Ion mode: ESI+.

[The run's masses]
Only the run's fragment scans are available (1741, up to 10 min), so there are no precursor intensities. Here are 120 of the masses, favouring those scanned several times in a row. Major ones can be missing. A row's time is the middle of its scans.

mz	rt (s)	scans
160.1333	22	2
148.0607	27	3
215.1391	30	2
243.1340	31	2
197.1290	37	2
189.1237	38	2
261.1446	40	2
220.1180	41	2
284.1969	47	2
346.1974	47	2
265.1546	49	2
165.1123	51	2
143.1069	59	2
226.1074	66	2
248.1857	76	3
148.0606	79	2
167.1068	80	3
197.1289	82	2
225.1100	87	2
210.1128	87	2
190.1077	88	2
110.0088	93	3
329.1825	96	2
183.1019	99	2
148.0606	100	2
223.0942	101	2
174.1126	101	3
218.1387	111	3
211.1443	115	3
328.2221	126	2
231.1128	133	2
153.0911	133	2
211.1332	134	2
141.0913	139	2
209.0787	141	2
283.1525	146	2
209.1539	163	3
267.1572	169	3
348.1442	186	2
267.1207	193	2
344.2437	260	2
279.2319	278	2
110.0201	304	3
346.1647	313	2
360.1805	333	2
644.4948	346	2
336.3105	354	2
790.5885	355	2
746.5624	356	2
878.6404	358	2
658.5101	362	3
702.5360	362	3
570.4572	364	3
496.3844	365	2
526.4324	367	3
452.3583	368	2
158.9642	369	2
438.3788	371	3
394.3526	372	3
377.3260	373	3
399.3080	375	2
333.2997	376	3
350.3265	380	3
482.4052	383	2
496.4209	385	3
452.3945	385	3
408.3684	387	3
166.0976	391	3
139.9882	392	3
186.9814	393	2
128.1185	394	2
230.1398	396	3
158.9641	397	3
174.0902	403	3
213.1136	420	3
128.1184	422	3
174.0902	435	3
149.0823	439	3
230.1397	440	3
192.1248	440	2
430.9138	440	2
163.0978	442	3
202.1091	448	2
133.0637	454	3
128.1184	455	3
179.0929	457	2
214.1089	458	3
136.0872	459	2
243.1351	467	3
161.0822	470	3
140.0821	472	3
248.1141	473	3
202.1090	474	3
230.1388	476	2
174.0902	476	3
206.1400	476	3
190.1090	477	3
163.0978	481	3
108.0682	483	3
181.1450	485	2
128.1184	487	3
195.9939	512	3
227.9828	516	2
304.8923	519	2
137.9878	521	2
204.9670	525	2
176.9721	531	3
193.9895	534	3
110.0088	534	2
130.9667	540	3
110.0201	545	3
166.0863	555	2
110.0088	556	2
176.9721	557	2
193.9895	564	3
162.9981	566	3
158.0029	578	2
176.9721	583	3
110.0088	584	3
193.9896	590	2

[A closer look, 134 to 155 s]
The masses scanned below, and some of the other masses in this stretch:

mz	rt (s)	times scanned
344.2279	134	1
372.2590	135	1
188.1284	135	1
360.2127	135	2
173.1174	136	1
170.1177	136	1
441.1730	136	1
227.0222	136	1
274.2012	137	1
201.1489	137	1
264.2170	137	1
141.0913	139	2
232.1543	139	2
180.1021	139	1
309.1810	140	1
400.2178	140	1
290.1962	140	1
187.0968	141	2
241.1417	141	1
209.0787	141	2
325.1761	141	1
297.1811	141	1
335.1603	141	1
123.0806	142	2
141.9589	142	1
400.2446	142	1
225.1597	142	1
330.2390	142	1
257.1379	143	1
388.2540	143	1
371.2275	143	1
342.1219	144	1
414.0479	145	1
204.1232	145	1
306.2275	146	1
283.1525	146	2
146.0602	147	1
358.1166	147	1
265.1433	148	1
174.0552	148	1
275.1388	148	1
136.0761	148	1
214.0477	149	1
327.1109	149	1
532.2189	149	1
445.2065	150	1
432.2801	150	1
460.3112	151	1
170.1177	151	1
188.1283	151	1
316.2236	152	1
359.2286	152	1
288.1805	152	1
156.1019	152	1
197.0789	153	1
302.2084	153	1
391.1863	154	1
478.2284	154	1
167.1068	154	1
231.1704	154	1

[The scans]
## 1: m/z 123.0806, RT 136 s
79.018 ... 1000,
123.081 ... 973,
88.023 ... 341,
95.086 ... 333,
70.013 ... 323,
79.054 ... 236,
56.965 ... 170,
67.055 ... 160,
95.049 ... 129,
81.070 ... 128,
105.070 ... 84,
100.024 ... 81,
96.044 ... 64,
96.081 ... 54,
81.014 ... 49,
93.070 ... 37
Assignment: Likely formula C8H10O ([M+H]+, ion C8H11O+). (p = 0.86).
Peak formulas, by exact mass:
- m/z 123.081 C8H11O+ (precursor)
- m/z 105.070 C8H9+ loss of H2O
- m/z 95.086 C7H11+ loss of CO
- m/z 95.049 C6H7O+ loss of C2H4
- m/z 81.070 C6H9+ loss of C2H2O
- m/z 79.054 C6H7+ loss of C2H4O
- m/z 79.018 C5H3O+ loss of C3H8
- m/z 67.055 C5H7+ loss of C3H4O

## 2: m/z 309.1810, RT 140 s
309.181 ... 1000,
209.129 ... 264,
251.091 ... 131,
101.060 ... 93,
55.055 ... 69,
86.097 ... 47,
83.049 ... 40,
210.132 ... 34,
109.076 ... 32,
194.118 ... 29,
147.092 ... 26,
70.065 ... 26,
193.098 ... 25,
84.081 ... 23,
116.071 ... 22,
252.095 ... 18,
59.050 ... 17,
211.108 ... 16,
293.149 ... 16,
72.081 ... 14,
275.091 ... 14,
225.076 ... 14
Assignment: Likely formula C16H24N2O4 ([M+H]+, ion C16H25N2O4+). A better scan would help confirm this. (p = 0.78).
Peak formulas, by exact mass:
- m/z 309.181 C16H25N2O4+ (precursor)
- m/z 293.149 C15H21N2O4+ loss of CH4
- m/z 211.108 C10H15N2O3+ loss of C6H10O
- m/z 209.129 C11H17N2O2+
- m/z 194.118 C11H16NO2+
- m/z 193.098 C10H13N2O2+
- m/z 147.092 C9H11N2+
- m/z 116.071 C5H10NO2+
- m/z 109.076 C6H9N2+
- m/z 101.060 C5H9O2+
- m/z 86.097 C5H12N+
- m/z 84.081 C5H10N+
- m/z 83.049 C5H7O+
- m/z 72.081 C4H10N+
- m/z 70.065 C4H8N+
- m/z 59.050 C3H7O+
- m/z 55.055 C4H7+

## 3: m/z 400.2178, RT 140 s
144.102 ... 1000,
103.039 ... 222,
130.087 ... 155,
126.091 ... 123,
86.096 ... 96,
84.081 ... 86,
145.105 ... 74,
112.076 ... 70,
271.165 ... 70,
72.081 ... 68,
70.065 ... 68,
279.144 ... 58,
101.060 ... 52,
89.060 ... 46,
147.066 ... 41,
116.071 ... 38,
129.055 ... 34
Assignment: The ion is C16H34NO10+. (p = 0.97). Class: Fatty Acyls. A better scan would help confirm this.
Peak formulas, by exact mass:
- m/z 279.144 C12H23O7+
- m/z 147.066 C6H11O4+
- m/z 103.039 C4H7O3+
- m/z 101.060 C5H9O2+
- m/z 89.060 C4H9O2+

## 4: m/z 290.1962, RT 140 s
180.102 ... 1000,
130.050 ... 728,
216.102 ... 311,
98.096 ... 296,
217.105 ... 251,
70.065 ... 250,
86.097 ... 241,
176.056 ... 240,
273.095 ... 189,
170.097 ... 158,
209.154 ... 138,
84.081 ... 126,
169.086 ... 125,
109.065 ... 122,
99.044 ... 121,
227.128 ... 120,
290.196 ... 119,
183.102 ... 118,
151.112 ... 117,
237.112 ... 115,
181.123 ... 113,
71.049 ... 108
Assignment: Ion formula probably C14H28NO5+. A better scan would help confirm this. (p = 0.78).
Peak formulas, by exact mass:
- m/z 290.196 C14H28NO5+ (precursor)
- m/z 227.128 C12H19O4+
- m/z 209.154 C13H21O2+
- m/z 181.123 C11H17O2+
- m/z 176.056 C6H10NO5+
- m/z 151.112 C10H15O+
- m/z 130.050 C5H8NO3+
- m/z 109.065 C7H9O+
- m/z 99.044 C5H7O2+
- m/z 98.096 C6H12N+
- m/z 86.097 C5H12N+
- m/z 84.081 C5H10N+
- m/z 71.049 C4H7O+
- m/z 70.065 C4H8N+

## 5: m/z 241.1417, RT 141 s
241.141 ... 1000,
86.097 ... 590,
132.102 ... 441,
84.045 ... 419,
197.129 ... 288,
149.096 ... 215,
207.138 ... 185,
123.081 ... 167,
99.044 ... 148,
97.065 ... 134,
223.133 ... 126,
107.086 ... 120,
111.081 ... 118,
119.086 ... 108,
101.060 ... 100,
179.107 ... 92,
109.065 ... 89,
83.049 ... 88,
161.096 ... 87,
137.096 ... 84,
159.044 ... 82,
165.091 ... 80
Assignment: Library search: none. No formula scored well. Small ions: 132.102 C6H14NO2+, 123.081 C8H11O+, 111.081 C7H11O+, 109.065 C7H9O+, 107.086 C8H11+, 101.060 C5H9O2+, 99.044 C5H7O2+, 97.065 C6H9O+, 86.097 C5H12N+, 83.049 C5H7O+. Often a marker: 86.097 (leucine or isoleucine immonium); isomers are possible.

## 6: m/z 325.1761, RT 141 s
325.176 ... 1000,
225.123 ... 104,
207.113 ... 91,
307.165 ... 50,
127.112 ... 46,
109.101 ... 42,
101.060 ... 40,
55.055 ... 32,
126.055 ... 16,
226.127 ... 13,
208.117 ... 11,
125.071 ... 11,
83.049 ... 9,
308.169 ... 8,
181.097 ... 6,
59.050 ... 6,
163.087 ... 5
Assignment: Ion formula probably C16H25N2O5+. A better scan would help confirm this. (p = 0.89).
Peak formulas, by exact mass:
- m/z 325.176 C16H25N2O5+ (precursor)
- m/z 307.165 C16H23N2O4+ loss of H2O
- m/z 225.123 C11H17N2O3+
- m/z 207.113 C11H15N2O2+
- m/z 181.097 C9H13N2O2+
- m/z 163.087 C9H11N2O+
- m/z 127.112 C8H15O+
- m/z 126.055 C6H8NO2+
- m/z 125.071 C6H9N2O+
- m/z 109.101 C8H13+
- m/z 101.060 C5H9O2+
- m/z 83.049 C5H7O+
- m/z 59.050 C3H7O+
- m/z 55.055 C4H7+

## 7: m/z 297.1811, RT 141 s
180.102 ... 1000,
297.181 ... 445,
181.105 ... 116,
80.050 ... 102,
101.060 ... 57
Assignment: Likely formula C15H24N2O4 ([M+H]+, ion C15H25N2O4+). A better scan would help confirm this. (p = 0.72).
Peak formulas, by exact mass:
- m/z 297.181 C15H25N2O4+ (precursor)
- m/z 180.102 C10H14NO2+
- m/z 101.060 C5H9O2+
- m/z 80.050 C5H6N+

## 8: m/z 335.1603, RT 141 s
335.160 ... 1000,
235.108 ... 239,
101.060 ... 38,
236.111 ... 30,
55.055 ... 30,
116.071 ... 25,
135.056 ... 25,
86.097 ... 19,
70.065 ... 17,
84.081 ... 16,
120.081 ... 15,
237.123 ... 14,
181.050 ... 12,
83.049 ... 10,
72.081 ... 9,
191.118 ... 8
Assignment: Likely formula C17H22N2O5 ([M+H]+, ion C17H23N2O5+). A better scan would help confirm this. (p = 0.73).
Peak formulas, by exact mass:
- m/z 335.160 C17H23N2O5+ (precursor)
- m/z 237.123 C12H17N2O3+ loss of C5H6O2
- m/z 235.108 C12H15N2O3+
- m/z 181.050 C9H9O4+
- m/z 135.056 C7H7N2O+
- m/z 120.081 C8H10N+
- m/z 116.071 C5H10NO2+
- m/z 101.060 C5H9O2+
- m/z 86.097 C5H12N+
- m/z 84.081 C5H10N+
- m/z 83.049 C5H7O+
- m/z 70.065 C4H8N+
- m/z 55.055 C4H7+

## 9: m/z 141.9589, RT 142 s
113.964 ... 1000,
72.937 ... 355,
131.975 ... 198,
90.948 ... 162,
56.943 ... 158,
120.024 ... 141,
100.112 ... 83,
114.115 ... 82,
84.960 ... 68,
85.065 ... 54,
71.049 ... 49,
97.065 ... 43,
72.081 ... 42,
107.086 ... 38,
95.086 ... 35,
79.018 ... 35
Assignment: Likely inorganic or metal-containing ion. (p = 0.80)

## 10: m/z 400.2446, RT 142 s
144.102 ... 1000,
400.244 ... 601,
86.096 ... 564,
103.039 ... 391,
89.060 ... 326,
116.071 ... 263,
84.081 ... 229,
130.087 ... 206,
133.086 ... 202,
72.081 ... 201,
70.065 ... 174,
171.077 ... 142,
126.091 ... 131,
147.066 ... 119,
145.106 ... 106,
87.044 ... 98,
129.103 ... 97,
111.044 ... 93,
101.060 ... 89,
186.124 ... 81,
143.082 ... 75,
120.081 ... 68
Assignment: Ion formula probably C19H34N3O6+. (p = 0.58).
Peak formulas, by exact mass:
- m/z 400.244 C19H34N3O6+ (precursor)
- m/z 186.124 C8H16N3O2+
- m/z 171.077 C7H11N2O3+
- m/z 147.066 C6H11O4+
- m/z 144.102 C7H14NO2+
- m/z 143.082 C6H11N2O2+
- m/z 133.086 C6H13O3+
- m/z 130.087 C6H12NO2+
- m/z 129.103 C6H13N2O+
- m/z 126.091 C7H12NO+
- m/z 120.081 C8H10N+
- m/z 116.071 C5H10NO2+
- m/z 111.044 C6H7O2+
- m/z 103.039 C4H7O3+
- m/z 101.060 C5H9O2+
- m/z 89.060 C4H9O2+
- m/z 87.044 C4H7O2+
- m/z 86.096 C5H12N+
- m/z 84.081 C5H10N+
- m/z 72.081 C4H10N+
- m/z 70.065 C4H8N+

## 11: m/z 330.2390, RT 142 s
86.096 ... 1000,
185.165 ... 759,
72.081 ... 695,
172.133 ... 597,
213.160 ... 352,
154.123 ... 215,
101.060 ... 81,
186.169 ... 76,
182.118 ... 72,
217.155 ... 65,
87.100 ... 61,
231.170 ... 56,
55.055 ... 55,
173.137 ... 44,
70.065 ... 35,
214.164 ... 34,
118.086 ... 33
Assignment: Likely formula C16H31N3O4 ([M+H]+, ion C16H32N3O4+). (p = 0.93).
Peak formulas, by exact mass:
- m/z 231.170 C11H23N2O3+ loss of C5H9NO
- m/z 217.155 C10H21N2O3+
- m/z 213.160 C11H21N2O2+
- m/z 185.165 C10H21N2O+
- m/z 182.118 C10H16NO2+
- m/z 172.133 C9H18NO2+
- m/z 154.123 C9H16NO+
- m/z 101.060 C5H9O2+
- m/z 86.096 C5H12N+
- m/z 72.081 C4H10N+
- m/z 55.055 C4H7+

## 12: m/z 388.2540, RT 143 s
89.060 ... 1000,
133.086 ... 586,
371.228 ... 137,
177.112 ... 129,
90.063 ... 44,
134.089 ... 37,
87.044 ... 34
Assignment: Likely Octaethylene glycol, OCCOCCOCCOCCOCCOCCOCCOCCO (C16H34O9, [M+NH4]+). (p = 0.90). Class: Organooxygen compounds.
Peak formulas, by exact mass:
- m/z 371.228 C16H35O9+ loss of NH3
- m/z 177.112 C8H17O4+
- m/z 133.086 C6H13O3+
- m/z 89.060 C4H9O2+
Ranked candidates for C16H34O9 [M+NH4]+:
- Octaethylene glycol, OCCOCCOCCOCCOCCOCCOCCOCCO (90%)
- not listed (10%)

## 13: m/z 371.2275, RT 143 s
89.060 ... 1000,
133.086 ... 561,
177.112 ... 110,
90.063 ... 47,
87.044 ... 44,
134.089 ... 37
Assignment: Elutes with scan 12, and the two masses fit one molecule, C16H34O9, as [M+NH4]+ there and [M+H]+ here. Best structure, with high confidence: Octaethylene glycol, OCCOCCOCCOCCOCCOCCOCCOCCO (C16H34O9, [M+H]+). (p = 0.92). Class: Organooxygen compounds.
Peak formulas, by exact mass:
- m/z 177.112 C8H17O4+
- m/z 133.086 C6H13O3+
- m/z 89.060 C4H9O2+
- m/z 87.044 C4H7O2+
Ranked candidates for C16H34O9 [M+H]+:
- Octaethylene glycol, OCCOCCOCCOCCOCCOCCOCCOCCO (92%)
- not listed (8%)

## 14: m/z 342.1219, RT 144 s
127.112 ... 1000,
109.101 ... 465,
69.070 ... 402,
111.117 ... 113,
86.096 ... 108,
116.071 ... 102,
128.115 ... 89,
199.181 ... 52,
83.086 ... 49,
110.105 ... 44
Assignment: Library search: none. Ranked ion formulas (unconfirmed): C12H24NO8S+, score 0.81. Under C12H24NO8S+: peaks explained: 127.112 C8H15O+, 111.117 C8H15+, 109.101 C8H13+, 83.086 C6H11+, 69.070 C5H9+.

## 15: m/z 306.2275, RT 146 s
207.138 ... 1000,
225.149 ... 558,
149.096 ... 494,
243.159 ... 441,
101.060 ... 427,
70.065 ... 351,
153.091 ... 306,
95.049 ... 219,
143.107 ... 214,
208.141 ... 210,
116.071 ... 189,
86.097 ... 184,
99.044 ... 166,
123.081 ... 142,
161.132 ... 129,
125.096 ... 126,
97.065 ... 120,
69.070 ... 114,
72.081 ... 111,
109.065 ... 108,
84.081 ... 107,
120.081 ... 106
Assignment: Ion formula probably C15H32NO5+. (p = 0.81).
Peak formulas, by exact mass:
- m/z 243.159 C13H23O4+
- m/z 225.149 C13H21O3+
- m/z 207.138 C13H19O2+
- m/z 161.132 C12H17+
- m/z 153.091 C9H13O2+
- m/z 149.096 C10H13O+
- m/z 143.107 C8H15O2+
- m/z 125.096 C8H13O+
- m/z 123.081 C8H11O+
- m/z 109.065 C7H9O+
- m/z 101.060 C5H9O2+
- m/z 99.044 C5H7O2+
- m/z 97.065 C6H9O+
- m/z 95.049 C6H7O+
- m/z 69.070 C5H9+

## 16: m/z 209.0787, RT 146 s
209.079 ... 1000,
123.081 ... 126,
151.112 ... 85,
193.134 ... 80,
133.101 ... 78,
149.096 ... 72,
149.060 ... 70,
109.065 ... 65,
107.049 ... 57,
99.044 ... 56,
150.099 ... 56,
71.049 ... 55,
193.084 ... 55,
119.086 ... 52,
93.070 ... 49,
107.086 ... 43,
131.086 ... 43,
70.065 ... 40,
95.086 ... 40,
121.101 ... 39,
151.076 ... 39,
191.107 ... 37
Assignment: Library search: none. No formula scored well. Small ions: 123.081 C8H11O+, 109.065 C7H9O+, 107.086 C8H11+, 99.044 C5H7O2+, 95.086 C7H11+, 93.070 C7H9+, 71.049 C4H7O+, 70.065 C4H8N+. Often a marker: 70.065 (proline immonium); isomers are possible.

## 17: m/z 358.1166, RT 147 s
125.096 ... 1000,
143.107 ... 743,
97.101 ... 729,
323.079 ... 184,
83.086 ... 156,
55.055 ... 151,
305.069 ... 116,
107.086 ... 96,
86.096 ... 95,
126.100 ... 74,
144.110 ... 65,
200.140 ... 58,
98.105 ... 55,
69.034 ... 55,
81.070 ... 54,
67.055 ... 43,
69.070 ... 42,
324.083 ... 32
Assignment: Ion formula probably C12H24NO9S+. This ion alone may not settle the call. (p = 0.70).
Peak formulas, by exact mass:
- m/z 323.079 C12H19O8S+ loss of H2O + NH3
- m/z 305.069 C12H17O7S+ loss of 2 H2O + NH3
- m/z 143.107 C8H15O2+
- m/z 125.096 C8H13O+
- m/z 107.086 C8H11+
- m/z 97.101 C7H13+
- m/z 83.086 C6H11+
- m/z 81.070 C6H9+
- m/z 69.070 C5H9+
- m/z 69.034 C4H5O+
- m/z 67.055 C5H7+
- m/z 55.055 C4H7+

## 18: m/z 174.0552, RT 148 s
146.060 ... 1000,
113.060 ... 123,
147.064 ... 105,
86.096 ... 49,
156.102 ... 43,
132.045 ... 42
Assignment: The ion is C10H8NO2+. (p = 0.99).
Peak formulas, by exact mass:
- m/z 146.060 C9H8NO+ loss of CO
- m/z 132.045 C8H6NO+ loss of C2H2O
Ranked candidates:
- N-Phenylmaleimide, O=C1C=CC(=O)N1c1ccccc1 as [M+H]+ (9%)
- (2-oxo-2,3-dihydro-1H-indol-3-yl)acetic acid, O=C(O)CC1C(O)=Nc2ccccc21 as [M+H-H2O]+ (6%)
- not listed (85%)

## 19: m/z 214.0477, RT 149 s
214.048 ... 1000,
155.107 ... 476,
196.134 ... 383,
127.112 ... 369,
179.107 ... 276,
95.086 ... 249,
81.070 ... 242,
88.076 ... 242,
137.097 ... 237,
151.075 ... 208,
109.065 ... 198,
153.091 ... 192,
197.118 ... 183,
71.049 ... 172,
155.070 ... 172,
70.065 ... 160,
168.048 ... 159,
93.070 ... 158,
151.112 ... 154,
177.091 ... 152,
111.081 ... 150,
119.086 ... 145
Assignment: The ion is C10H9NNaO3+. This ion alone may not settle the call. Some main peaks are unassigned, so the spectrum may be mixed.

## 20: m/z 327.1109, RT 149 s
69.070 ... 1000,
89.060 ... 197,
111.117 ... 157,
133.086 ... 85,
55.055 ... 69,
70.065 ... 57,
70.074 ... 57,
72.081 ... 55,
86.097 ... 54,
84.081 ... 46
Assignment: Ion formula probably C12H23O8S+. This ion alone may not settle the call. (p = 0.71).
Peak formulas, by exact mass:
- m/z 133.086 C6H13O3+
- m/z 111.117 C8H15+
- m/z 89.060 C4H9O2+
- m/z 69.070 C5H9+
- m/z 55.055 C4H7+

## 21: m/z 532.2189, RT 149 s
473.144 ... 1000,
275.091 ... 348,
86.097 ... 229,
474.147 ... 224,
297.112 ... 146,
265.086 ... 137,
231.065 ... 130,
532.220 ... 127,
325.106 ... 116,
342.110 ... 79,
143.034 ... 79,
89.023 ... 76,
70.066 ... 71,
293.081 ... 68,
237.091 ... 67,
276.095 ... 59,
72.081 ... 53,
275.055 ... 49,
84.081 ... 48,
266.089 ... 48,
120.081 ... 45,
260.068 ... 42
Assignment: Ion formula probably C27H34NO10+. A better scan would help confirm this. (p = 0.65).
Peak formulas, by exact mass:
- m/z 532.220 C27H34NO10+ (precursor)
- m/z 473.144 C24H25O10+ loss of C3H9N
- m/z 325.106 C19H17O5+
- m/z 297.112 C18H17O4+
- m/z 293.081 C18H13O4+
- m/z 275.091 C15H15O5+
- m/z 275.055 C14H11O6+
- m/z 265.086 C17H13O3+
- m/z 237.091 C16H13O2+
- m/z 231.065 C13H11O4+
- m/z 143.034 C6H7O4+
- m/z 120.081 C8H10N+
- m/z 89.023 C3H5O3+
- m/z 86.097 C5H12N+
- m/z 84.081 C5H10N+
- m/z 72.081 C4H10N+
- m/z 70.066 C4H8N+

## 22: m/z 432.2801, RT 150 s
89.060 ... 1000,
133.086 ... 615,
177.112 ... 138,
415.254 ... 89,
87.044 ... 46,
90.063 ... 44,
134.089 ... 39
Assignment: Likely Nonaethylene glycol, OCCOCCOCCOCCOCCOCCOCCOCCOCCO (C18H38O10, [M+NH4]+). (p = 0.88). Class: Organooxygen compounds.
Peak formulas, by exact mass:
- m/z 415.254 C18H39O10+ loss of NH3
- m/z 177.112 C8H17O4+
- m/z 133.086 C6H13O3+
- m/z 89.060 C4H9O2+
- m/z 87.044 C4H7O2+
Ranked candidates for C18H38O10 [M+NH4]+:
- Nonaethylene glycol, OCCOCCOCCOCCOCCOCCOCCOCCOCCO (88%)
- not listed (12%)

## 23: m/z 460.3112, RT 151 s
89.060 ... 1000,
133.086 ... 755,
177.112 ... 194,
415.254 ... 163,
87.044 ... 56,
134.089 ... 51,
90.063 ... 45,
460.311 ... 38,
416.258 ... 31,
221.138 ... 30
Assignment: [M+NH4]+ of C20H42O10; best candidate, uncertain: PEG-10EO, CCOCCOCCOCCOCCOCCOCCOCCOCCOCCO. (p = 0.55). Class: Organooxygen compounds.
Peak formulas, by exact mass:
- m/z 460.311 C20H46NO10+ (precursor)
- m/z 415.254 C18H39O10+ loss of C2H7N
- m/z 177.112 C8H17O4+
- m/z 133.086 C6H13O3+
- m/z 89.060 C4H9O2+
- m/z 87.044 C4H7O2+
Ranked candidates for C20H42O10 [M+NH4]+:
- PEG-10EO, CCOCCOCCOCCOCCOCCOCCOCCOCCOCCO (55%)
- not listed (45%)

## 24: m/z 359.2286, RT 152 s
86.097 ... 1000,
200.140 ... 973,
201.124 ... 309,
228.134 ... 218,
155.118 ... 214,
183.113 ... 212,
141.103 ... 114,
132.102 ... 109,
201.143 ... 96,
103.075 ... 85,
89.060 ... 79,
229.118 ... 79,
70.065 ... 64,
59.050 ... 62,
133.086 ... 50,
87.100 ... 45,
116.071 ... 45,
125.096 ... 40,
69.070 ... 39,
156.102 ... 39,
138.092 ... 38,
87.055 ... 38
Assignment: Tentatively Asn-Leu-Ile, CCC(C)C(NC(=O)C(CC(C)C)NC(=O)C(N)CC(N)=O)C(=O)O or a related isomer (C16H30N4O5, [M+H]+). (p = 0.52). Class: Polypeptides.
Peak formulas, by exact mass:
- m/z 229.118 C10H17N2O4+
- m/z 228.134 C10H18N3O3+
- m/z 201.124 C9H17N2O3+
- m/z 200.140 C9H18N3O2+
- m/z 183.113 C9H15N2O2+
- m/z 155.118 C8H15N2O+
- m/z 141.103 C7H13N2O+
- m/z 133.086 C6H13O3+
- m/z 132.102 C6H14NO2+
- m/z 125.096 C8H13O+
- m/z 116.071 C5H10NO2+
- m/z 103.075 C5H11O2+
- m/z 89.060 C4H9O2+
- m/z 86.097 C5H12N+
- m/z 70.065 C4H8N+
- m/z 59.050 C3H7O+

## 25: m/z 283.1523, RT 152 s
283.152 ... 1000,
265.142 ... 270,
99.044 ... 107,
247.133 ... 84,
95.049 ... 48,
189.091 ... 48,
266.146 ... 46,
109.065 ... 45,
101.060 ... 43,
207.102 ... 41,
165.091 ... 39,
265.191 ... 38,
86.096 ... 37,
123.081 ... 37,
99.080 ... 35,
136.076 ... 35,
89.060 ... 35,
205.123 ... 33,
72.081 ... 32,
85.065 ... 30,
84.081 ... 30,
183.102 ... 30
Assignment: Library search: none. No formula scored well. Losses from the precursor: H2O to 265.142. Small ions: 136.076 C8H10NO+, 123.081 C8H11O+, 109.065 C7H9O+, 101.060 C5H9O2+, 99.080 C6H11O+, 99.044 C5H7O2+, 95.049 C6H7O+, 89.060 C4H9O2+, 86.096 C5H12N+, 85.065 C5H9O+, 84.081 C5H10N+, 72.081 C4H10N+.

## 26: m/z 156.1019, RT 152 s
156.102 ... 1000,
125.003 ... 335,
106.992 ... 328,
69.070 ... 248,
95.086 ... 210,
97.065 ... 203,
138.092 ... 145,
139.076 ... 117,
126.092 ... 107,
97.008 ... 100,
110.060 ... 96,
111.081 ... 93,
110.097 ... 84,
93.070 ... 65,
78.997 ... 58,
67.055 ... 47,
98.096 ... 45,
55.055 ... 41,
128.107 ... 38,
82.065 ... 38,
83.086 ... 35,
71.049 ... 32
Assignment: Likely formula C8H13NO2 ([M+H]+, ion C8H14NO2+). (p = 0.80).
Peak formulas, by exact mass:
- m/z 156.102 C8H14NO2+ (precursor)
- m/z 139.076 C8H11O2+ loss of NH3
- m/z 138.092 C8H12NO+ loss of H2O
- m/z 128.107 C7H14NO+ loss of CO
- m/z 126.092 C7H12NO+ loss of CH2O
- m/z 111.081 C7H11O+ loss of CH3NO
- m/z 110.097 C7H12N+ loss of CH2O2
- m/z 110.060 C6H8NO+ loss of C2H6O
- m/z 98.096 C6H12N+ loss of C2H2O2
- m/z 97.065 C6H9O+ loss of C2H5NO
- m/z 95.086 C7H11+ loss of CH3NO2
- m/z 93.070 C7H9+ loss of CH5NO2
- m/z 83.086 C6H11+ loss of C2H3NO2
- m/z 82.065 C5H8N+ loss of C3H6O2
- m/z 71.049 C4H7O+ loss of C4H7NO
- m/z 69.070 C5H9+ loss of C3H5NO2
- m/z 67.055 C5H7+ loss of C3H7NO2
- m/z 55.055 C4H7+

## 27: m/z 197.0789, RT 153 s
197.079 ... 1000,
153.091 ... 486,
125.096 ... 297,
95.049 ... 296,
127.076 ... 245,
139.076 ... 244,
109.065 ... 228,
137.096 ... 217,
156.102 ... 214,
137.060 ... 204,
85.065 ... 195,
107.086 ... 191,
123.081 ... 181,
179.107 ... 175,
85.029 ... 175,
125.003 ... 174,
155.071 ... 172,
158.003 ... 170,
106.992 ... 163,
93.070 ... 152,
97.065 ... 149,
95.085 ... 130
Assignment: Ion formula probably C8H14NaO4+. A better scan would help confirm this. (p = 0.85).
Peak formulas, by exact mass:
- m/z 197.079 C8H14NaO4+ (precursor)
- m/z 155.071 C8H11O3+
- m/z 139.076 C8H11O2+
- m/z 137.060 C8H9O2+
- m/z 127.076 C7H11O2+ loss of CH3NaO2
- m/z 123.081 C8H11O+
- m/z 109.065 C7H9O+
- m/z 97.065 C6H9O+
- m/z 95.085 C7H11+
- m/z 95.049 C6H7O+
- m/z 93.070 C7H9+
- m/z 85.065 C5H9O+
- m/z 85.029 C4H5O2+

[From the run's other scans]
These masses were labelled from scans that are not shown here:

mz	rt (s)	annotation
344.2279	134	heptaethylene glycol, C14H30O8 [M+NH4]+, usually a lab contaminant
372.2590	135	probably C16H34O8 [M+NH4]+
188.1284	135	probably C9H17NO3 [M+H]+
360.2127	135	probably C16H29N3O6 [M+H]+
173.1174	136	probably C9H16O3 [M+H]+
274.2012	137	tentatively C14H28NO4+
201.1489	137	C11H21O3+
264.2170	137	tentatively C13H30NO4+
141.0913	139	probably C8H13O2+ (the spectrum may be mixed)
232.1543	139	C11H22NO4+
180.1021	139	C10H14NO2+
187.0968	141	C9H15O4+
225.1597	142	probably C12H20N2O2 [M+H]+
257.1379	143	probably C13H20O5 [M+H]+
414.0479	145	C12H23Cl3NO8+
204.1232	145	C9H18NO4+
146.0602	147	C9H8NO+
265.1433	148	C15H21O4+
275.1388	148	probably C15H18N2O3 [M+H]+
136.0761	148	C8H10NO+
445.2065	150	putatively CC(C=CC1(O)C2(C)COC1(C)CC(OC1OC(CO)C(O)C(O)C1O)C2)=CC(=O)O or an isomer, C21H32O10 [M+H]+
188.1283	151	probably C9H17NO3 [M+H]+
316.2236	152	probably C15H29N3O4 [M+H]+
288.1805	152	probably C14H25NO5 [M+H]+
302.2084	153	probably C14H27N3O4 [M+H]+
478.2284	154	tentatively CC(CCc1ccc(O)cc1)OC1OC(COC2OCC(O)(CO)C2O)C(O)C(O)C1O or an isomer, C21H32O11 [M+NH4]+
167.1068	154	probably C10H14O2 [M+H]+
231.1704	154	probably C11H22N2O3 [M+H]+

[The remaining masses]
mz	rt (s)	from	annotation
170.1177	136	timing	probably [M+H-H2O]+ of the molecule that gives 188.1284 (C9H17NO3)
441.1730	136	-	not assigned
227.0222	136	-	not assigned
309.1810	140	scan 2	probably C16H24N2O4 [M+H]+
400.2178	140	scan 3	probably C16H34NO10+
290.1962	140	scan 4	tentatively C14H28NO5+
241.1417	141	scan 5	not assigned
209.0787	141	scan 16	not assigned
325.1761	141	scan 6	tentatively C16H25N2O5+
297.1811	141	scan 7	probably C15H24N2O4 [M+H]+
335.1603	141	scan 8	probably C17H22N2O5 [M+H]+
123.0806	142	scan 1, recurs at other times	probably C8H10O [M+H]+ (perhaps background, or a peak's tail)
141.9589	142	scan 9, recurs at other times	probably an inorganic or metal-containing ion (perhaps background, or a peak's tail)
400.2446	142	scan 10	tentatively C19H34N3O6+
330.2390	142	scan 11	probably C16H31N3O4 [M+H]+
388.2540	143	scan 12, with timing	probably [M+NH4]+ of the molecule that gives 371.2275 (Octaethylene glycol), usually a lab contaminant
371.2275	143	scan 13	Octaethylene glycol, C16H34O9 [M+H]+, usually a lab contaminant
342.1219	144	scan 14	not assigned
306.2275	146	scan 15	tentatively C15H32NO5+
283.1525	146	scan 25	not assigned
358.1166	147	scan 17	tentatively C12H24NO9S+
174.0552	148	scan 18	C10H8NO2+
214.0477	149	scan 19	probably C10H9NNaO3+ (the spectrum may be mixed)
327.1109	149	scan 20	tentatively C12H23O8S+
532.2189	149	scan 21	tentatively C27H34NO10+
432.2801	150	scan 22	likely Nonaethylene glycol, C18H38O10 [M+NH4]+, usually a lab contaminant
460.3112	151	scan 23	tentatively PEG-10EO, C20H42O10 [M+NH4]+, usually a lab contaminant
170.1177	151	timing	probably [M+H-H2O]+ of the molecule that gives 188.1283 (C9H17NO3)
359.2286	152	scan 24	tentatively Asn-Leu-Ile or an isomer, C16H30N4O5 [M+H]+
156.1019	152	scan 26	probably C8H13NO2 [M+H]+
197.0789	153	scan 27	tentatively C8H14NaO4+
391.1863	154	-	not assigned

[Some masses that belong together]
- At 135 s, 2 masses probably come from one molecule, C9H17NO3: 188.1284 [M+H]+ and 170.1177 [M+H-H2O]+.
- At 143 s, 2 masses probably come from one molecule, Octaethylene glycol (C16H34O9), usually a lab contaminant: 371.2275 [M+H]+ and 388.2540 [M+NH4]+.
- At 151 s, 2 masses probably come from one molecule, C9H17NO3: 188.1283 [M+H]+ and 170.1177 [M+H-H2O]+.